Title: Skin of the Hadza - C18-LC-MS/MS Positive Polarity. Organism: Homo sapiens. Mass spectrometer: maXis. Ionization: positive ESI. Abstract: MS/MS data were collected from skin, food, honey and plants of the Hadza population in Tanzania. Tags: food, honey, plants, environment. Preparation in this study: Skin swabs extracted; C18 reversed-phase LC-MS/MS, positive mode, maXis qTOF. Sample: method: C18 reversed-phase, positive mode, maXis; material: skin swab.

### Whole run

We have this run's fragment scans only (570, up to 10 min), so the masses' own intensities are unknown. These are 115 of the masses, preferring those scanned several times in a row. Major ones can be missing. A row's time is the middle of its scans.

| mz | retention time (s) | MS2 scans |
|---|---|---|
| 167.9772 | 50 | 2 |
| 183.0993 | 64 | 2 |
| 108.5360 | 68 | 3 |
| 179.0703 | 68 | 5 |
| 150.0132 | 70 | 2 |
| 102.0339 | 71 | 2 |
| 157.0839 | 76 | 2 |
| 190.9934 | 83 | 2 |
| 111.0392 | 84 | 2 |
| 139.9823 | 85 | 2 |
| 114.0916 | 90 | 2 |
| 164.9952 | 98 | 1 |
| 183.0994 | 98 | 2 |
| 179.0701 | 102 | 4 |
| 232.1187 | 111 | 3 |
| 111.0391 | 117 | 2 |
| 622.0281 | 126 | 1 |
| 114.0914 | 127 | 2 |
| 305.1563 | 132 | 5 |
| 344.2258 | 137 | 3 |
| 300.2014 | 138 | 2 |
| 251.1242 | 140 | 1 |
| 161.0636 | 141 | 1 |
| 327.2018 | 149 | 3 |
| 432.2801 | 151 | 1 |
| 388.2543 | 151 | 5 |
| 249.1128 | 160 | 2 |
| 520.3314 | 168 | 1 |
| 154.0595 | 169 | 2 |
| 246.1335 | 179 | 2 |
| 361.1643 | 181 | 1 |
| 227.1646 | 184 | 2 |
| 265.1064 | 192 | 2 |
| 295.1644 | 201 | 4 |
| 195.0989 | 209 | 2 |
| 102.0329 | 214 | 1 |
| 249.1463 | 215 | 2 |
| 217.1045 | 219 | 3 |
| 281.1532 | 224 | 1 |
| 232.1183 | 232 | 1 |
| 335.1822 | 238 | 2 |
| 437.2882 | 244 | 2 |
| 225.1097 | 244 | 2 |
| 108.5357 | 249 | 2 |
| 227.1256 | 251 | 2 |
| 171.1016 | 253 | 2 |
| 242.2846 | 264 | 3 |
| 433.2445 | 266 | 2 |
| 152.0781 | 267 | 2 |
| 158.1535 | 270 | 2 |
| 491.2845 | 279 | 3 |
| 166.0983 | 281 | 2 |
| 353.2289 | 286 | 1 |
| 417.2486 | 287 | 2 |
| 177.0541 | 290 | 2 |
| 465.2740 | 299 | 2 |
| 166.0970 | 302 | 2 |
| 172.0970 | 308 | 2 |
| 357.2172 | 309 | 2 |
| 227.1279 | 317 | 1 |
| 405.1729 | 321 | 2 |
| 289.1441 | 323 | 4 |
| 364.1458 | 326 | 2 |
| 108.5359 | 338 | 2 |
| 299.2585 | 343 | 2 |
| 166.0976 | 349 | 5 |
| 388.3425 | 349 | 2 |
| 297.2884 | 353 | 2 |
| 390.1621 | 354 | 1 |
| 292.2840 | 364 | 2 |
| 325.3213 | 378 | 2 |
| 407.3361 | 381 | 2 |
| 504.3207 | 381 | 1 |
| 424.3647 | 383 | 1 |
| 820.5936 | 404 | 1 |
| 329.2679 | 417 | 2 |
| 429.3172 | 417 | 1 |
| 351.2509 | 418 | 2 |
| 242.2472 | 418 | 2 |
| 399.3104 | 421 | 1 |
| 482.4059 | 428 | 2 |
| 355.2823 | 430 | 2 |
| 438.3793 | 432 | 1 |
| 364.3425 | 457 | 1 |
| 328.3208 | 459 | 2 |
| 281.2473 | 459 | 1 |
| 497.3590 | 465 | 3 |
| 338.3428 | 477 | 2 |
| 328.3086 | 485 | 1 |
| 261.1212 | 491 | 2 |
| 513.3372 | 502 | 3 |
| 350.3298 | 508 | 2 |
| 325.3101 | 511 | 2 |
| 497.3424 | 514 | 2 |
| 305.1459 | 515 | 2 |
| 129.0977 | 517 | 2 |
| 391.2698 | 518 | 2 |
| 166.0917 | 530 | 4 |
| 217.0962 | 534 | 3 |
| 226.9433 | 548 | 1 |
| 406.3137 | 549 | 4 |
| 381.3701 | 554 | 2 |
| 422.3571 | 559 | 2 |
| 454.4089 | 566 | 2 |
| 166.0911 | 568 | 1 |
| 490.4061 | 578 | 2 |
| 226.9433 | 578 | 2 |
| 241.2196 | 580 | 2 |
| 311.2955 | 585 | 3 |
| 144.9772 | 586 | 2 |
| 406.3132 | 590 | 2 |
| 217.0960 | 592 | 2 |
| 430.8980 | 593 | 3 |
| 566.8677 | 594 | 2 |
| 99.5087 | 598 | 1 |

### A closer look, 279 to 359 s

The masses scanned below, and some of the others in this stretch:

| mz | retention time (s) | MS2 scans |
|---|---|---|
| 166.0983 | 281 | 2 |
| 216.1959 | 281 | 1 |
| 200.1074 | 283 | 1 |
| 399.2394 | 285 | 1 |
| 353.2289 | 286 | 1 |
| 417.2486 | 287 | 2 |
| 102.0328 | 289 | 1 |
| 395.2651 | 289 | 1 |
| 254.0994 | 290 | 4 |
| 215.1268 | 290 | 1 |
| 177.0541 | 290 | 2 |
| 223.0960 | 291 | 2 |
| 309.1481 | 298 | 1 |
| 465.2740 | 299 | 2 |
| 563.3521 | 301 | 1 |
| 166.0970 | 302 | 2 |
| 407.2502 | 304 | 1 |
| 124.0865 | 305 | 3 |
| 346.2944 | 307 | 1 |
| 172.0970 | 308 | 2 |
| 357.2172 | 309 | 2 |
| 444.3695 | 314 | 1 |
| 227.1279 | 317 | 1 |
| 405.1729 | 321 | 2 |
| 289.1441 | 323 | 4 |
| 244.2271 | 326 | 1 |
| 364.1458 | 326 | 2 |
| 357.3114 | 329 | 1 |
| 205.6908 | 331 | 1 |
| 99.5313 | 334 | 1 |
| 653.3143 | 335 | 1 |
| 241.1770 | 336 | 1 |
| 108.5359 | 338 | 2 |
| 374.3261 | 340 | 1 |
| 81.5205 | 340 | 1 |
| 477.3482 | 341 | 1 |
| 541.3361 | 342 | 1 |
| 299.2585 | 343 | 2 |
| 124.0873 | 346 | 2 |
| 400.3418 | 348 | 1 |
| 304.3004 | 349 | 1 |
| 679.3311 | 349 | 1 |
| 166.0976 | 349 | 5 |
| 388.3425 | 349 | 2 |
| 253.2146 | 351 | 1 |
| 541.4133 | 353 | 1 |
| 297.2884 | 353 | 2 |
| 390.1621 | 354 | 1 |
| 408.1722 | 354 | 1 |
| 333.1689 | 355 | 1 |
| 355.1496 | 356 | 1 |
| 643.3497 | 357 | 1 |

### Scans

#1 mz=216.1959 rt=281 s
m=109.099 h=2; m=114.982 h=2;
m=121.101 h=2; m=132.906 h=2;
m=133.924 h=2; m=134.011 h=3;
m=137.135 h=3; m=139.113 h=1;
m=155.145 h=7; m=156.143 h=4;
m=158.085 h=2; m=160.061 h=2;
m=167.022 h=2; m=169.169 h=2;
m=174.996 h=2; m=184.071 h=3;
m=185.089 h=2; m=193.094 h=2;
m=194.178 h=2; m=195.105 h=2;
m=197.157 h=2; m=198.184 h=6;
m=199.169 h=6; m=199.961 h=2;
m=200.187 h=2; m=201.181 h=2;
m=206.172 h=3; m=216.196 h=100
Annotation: Precursor loses NH3 to 199.169, H2O to 198.184. Fragments with one fitting formula: 169.169 C10H21N2+, 155.145 C10H19O+. Candidate ion formulas, none certain: C12H26NO2+, score 0.42. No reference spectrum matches.

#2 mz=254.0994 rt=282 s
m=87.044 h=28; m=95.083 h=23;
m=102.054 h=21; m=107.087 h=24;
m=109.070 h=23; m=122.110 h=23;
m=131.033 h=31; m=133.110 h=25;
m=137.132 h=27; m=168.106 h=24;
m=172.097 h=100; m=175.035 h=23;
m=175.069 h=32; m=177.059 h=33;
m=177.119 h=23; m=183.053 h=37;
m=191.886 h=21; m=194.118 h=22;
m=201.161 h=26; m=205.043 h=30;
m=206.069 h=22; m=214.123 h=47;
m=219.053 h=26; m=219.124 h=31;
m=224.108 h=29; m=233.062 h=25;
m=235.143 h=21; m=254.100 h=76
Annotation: Fragments with one fitting formula: 102.054 C4H8NO2+, 87.044 C4H7O2+. Formula: undetermined. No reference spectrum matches.

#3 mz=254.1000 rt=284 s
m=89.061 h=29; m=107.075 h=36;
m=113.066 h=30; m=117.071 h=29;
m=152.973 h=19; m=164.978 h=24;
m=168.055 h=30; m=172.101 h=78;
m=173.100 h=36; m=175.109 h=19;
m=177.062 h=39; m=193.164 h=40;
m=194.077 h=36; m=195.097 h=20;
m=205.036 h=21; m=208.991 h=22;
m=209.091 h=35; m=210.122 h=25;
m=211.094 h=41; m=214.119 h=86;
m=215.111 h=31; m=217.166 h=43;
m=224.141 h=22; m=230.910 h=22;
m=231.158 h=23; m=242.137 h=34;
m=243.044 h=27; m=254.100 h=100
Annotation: Precursor loses HNCO to 211.094. Fragments with one fitting formula: 117.071 C9H9+, 89.061 C4H9O2+. Commonly read as 89.061 (polyethylene glycol unit), though other structures fit. Formula: undetermined. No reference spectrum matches.

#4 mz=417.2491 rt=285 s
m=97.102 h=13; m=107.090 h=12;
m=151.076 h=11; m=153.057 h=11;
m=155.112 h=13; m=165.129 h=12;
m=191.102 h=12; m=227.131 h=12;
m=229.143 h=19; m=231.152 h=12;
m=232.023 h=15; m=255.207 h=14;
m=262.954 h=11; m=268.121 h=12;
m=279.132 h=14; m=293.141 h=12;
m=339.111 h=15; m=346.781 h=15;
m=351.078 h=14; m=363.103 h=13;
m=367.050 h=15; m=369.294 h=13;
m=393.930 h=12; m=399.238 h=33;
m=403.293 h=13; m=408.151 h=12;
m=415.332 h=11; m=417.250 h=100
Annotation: Best ion formula, uncertain: C21H37O8+. Much of the strong signal is not assigned to this ion.

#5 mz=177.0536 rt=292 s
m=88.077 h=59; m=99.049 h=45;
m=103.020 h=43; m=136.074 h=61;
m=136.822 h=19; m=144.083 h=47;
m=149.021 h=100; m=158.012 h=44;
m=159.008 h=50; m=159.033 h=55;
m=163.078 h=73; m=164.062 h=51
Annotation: Best ion formula, uncertain: C10H9O3+. This scan alone may not settle the call. Much of the strong signal is not assigned to this ion.

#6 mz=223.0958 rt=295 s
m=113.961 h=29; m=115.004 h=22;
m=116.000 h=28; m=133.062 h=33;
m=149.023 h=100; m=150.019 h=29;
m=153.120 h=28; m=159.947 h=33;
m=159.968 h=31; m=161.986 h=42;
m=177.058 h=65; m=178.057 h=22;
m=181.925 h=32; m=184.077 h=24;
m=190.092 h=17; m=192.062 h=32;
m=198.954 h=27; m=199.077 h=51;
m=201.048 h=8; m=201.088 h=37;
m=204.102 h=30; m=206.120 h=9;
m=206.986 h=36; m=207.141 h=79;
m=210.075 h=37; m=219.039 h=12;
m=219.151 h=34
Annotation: The ion is C12H15O4+. This scan alone may not settle the call. Much of the strong signal is not assigned to this ion.

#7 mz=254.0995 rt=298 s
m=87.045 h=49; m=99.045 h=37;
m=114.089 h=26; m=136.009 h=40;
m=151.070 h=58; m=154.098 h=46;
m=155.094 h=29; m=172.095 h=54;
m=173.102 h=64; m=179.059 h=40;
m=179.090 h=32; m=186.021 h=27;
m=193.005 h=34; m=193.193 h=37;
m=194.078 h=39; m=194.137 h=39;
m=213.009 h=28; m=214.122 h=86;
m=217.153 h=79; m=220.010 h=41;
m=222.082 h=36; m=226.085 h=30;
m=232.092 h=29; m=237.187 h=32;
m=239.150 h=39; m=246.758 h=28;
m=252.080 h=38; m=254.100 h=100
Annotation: Precursor loses C2H4O2 to 194.078. Fragments with one fitting formula: 99.045 C5H7O2+, 87.045 C4H7O2+. Formula: undetermined. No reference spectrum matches.

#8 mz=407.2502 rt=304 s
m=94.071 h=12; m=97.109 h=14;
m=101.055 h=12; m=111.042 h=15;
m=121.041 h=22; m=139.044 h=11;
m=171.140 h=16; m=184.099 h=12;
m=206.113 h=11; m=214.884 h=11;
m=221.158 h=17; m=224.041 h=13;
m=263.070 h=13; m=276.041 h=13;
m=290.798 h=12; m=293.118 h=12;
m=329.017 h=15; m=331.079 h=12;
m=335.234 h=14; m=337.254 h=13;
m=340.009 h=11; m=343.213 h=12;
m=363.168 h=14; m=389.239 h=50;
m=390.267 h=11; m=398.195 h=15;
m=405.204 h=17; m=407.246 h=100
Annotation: Precursor loses H2O to 389.239. Fragments with one fitting formula: 171.140 C10H19O2+. Formula: undetermined. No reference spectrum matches.

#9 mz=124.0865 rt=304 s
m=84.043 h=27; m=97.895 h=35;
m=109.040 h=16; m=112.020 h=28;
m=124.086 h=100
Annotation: The ion is C6H10N3+. This scan alone may not settle the call.

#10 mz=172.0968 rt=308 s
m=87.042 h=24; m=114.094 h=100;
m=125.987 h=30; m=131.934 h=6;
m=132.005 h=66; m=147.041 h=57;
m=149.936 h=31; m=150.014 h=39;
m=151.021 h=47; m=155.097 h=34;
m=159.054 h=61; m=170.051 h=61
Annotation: Best ion formula, uncertain: C8H14NO3+. This scan alone may not settle the call. Much of the strong signal is not assigned to this ion.

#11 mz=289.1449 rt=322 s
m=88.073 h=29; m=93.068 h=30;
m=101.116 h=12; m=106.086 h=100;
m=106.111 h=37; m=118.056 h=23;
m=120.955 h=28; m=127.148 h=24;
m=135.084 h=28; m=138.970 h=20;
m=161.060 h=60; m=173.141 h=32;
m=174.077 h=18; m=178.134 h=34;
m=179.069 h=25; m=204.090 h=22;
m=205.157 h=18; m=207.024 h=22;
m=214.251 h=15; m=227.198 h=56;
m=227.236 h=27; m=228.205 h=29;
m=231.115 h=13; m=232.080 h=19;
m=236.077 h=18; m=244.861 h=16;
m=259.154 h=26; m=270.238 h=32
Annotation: Best ion formula, uncertain: C17H21O4+. Much of the strong signal is not assigned to this ion.

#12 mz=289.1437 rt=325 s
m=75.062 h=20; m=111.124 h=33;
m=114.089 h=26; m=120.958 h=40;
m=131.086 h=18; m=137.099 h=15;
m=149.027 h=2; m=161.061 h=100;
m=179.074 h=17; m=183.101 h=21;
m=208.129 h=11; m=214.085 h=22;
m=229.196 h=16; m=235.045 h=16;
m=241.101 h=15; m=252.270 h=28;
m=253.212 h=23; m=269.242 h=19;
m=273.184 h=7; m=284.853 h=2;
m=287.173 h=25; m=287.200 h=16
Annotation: Best ion formula, uncertain: C17H21O4+.

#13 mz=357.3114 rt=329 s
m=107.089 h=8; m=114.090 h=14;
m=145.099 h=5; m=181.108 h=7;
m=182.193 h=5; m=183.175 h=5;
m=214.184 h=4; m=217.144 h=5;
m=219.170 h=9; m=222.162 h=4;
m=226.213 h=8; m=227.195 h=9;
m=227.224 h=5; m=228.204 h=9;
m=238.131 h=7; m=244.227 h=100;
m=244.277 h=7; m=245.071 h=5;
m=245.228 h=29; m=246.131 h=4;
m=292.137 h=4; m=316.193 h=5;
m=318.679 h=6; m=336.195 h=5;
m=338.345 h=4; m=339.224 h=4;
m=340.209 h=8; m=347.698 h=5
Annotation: Best ion formula, uncertain: C20H41N2O3+. Estimated probability 0.54.
Peaks:
  244.227: C14H30NO2+
  219.170: C10H23N2O3+
  183.175: C12H23O+

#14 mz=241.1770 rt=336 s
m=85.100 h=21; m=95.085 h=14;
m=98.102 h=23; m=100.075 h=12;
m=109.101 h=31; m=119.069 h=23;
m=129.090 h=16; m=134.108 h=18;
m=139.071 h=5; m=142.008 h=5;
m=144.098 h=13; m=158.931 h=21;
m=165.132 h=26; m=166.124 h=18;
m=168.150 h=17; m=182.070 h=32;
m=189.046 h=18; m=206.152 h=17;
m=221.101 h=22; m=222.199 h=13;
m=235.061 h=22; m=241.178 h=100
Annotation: Fragments with one fitting formula: 85.100 C6H13+. Formula: undetermined. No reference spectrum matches.

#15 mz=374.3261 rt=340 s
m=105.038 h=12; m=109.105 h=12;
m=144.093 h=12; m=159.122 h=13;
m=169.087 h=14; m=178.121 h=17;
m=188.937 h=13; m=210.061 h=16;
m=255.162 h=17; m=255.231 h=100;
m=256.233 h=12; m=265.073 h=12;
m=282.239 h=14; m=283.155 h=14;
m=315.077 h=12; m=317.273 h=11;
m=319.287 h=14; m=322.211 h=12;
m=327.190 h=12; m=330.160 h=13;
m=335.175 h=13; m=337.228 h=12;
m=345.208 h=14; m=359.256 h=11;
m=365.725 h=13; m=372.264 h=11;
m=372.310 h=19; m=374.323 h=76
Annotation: Candidate ion formulas, none certain: C21H44NO4+, score 0.13. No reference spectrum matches.

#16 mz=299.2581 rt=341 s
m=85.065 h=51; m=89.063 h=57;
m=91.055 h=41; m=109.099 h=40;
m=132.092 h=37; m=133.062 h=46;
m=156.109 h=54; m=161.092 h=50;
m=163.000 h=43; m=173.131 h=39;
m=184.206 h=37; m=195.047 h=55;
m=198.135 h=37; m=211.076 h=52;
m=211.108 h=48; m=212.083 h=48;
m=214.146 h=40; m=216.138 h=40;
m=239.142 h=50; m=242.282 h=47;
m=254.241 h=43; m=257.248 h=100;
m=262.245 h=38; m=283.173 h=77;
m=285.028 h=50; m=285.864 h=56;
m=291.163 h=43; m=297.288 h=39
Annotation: Best ion formula, uncertain: C18H35O3+. Much of the strong signal is not assigned to this ion.

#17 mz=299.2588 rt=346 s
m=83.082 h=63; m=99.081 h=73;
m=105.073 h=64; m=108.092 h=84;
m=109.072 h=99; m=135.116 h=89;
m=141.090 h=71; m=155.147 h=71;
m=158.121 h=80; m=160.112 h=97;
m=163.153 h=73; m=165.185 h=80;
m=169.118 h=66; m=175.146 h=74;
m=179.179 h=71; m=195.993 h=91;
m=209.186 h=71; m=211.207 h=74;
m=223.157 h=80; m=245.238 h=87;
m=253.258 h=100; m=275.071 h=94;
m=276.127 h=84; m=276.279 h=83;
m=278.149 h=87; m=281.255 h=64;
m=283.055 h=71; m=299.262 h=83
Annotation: Best ion formula, uncertain: C18H35O3+. Much of the strong signal is not assigned to this ion.

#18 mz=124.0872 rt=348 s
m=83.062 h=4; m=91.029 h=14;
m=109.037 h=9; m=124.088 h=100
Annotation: Best ion formula, uncertain: C6H10N3+. This scan alone may not settle the call.

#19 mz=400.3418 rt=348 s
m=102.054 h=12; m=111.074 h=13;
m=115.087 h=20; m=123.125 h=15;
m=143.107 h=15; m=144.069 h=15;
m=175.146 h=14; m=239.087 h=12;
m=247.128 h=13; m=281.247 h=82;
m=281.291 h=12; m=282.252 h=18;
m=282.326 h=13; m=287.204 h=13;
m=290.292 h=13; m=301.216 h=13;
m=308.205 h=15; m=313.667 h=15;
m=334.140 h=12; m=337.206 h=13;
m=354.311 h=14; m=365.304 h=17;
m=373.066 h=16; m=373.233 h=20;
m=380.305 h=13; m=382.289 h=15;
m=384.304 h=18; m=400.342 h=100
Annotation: Precursor loses H2O + NH3 to 365.304. Fragments with one fitting formula: 115.087 C5H11N2O+, 102.054 C4H8NO2+. Formula: undetermined. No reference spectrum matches.

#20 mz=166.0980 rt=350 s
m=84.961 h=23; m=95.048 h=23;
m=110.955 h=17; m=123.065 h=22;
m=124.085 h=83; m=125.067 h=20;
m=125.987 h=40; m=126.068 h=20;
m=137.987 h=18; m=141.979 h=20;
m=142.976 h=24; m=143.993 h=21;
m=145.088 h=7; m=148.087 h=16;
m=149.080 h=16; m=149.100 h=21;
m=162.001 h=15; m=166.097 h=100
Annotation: The ion is C8H12N3O+. This scan alone may not settle the call. Much of the strong signal is not assigned to this ion.

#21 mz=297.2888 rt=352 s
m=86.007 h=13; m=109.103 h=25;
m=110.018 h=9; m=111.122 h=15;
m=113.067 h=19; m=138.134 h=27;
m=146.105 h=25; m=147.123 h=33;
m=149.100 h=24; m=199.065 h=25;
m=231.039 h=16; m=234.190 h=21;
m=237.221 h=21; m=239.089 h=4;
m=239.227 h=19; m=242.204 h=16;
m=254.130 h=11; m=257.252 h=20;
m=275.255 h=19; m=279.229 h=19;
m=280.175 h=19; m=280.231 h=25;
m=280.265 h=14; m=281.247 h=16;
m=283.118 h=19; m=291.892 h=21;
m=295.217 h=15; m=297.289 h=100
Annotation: Best ion formula, uncertain: C18H37N2O+. This scan alone may not settle the call. Much of the strong signal is not assigned to this ion.

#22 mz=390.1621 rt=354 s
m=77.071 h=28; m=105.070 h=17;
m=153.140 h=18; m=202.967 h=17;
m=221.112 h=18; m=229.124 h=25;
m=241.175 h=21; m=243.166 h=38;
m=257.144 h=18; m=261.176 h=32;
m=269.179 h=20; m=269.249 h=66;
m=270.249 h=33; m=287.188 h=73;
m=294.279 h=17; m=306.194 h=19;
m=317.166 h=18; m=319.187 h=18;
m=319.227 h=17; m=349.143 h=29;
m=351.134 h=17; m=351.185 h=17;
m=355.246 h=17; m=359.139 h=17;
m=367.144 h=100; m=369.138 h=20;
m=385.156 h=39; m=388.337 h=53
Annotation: Fragments with one fitting formula: 153.140 C9H17N2+, 105.070 C8H9+, 77.071 C2H9N2O+. Formula: undetermined. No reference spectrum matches.

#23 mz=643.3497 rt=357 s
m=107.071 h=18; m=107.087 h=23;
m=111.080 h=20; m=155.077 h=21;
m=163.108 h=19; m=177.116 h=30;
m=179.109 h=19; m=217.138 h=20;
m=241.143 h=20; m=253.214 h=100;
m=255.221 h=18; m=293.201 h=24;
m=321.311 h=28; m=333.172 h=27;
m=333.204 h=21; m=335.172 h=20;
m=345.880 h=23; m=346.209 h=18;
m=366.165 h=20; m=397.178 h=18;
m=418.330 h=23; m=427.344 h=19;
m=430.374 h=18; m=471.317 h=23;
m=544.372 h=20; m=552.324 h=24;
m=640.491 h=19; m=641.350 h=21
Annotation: Fragments with one fitting formula: 107.087 C8H11+, 107.071 C4H11O3+. Formula: undetermined. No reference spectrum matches.

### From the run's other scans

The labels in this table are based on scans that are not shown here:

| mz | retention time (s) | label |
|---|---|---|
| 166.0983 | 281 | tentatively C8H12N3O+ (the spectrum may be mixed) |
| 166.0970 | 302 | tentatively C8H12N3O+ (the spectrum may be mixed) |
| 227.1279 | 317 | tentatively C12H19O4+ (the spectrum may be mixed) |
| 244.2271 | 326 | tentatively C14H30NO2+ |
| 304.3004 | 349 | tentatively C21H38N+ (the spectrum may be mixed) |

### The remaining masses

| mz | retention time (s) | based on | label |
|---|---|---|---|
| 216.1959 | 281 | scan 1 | unknown |
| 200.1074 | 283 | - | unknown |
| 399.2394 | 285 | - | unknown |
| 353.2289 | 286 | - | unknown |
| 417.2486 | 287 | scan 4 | tentatively C21H37O8+ (the spectrum may be mixed) |
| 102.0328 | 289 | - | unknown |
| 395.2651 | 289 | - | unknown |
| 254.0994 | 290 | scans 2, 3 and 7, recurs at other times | unknown (perhaps background, or a peak's tail) |
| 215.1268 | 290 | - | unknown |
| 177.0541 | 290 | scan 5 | tentatively C10H9O3+ (the spectrum may be mixed) |
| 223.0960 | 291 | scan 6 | probably C12H15O4+ (the spectrum may be mixed) |
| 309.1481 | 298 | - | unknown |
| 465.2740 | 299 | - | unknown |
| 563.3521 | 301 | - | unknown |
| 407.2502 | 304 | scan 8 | unknown |
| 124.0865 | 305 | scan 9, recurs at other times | probably C6H10N3+ (perhaps background, or a peak's tail) |
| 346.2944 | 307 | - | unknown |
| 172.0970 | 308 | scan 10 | tentatively C8H14NO3+ (the spectrum may be mixed) |
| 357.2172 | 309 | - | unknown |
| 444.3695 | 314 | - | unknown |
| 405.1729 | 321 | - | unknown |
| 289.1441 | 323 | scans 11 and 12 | tentatively C17H21O4+ (the spectrum may be mixed) |
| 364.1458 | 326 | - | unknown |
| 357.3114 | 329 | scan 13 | tentatively C20H41N2O3+ |
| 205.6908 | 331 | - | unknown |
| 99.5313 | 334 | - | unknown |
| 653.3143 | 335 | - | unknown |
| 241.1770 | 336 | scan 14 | unknown |
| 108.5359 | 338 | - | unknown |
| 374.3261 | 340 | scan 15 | unknown |
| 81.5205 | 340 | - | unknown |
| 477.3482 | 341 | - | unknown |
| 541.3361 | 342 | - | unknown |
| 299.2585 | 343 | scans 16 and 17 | tentatively C18H35O3+ (the spectrum may be mixed) |
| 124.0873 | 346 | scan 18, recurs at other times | tentatively C6H10N3+ (perhaps background, or a peak's tail) |
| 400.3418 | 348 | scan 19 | unknown |
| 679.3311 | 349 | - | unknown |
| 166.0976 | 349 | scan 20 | probably C8H12N3O+ (the spectrum may be mixed) |
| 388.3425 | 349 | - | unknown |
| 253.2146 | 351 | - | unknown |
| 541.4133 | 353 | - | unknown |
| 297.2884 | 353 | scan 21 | tentatively C18H37N2O+ (the spectrum may be mixed) |
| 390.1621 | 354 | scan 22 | unknown |
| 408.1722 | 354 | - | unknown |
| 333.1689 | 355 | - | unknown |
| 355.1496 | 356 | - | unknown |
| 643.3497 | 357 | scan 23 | unknown |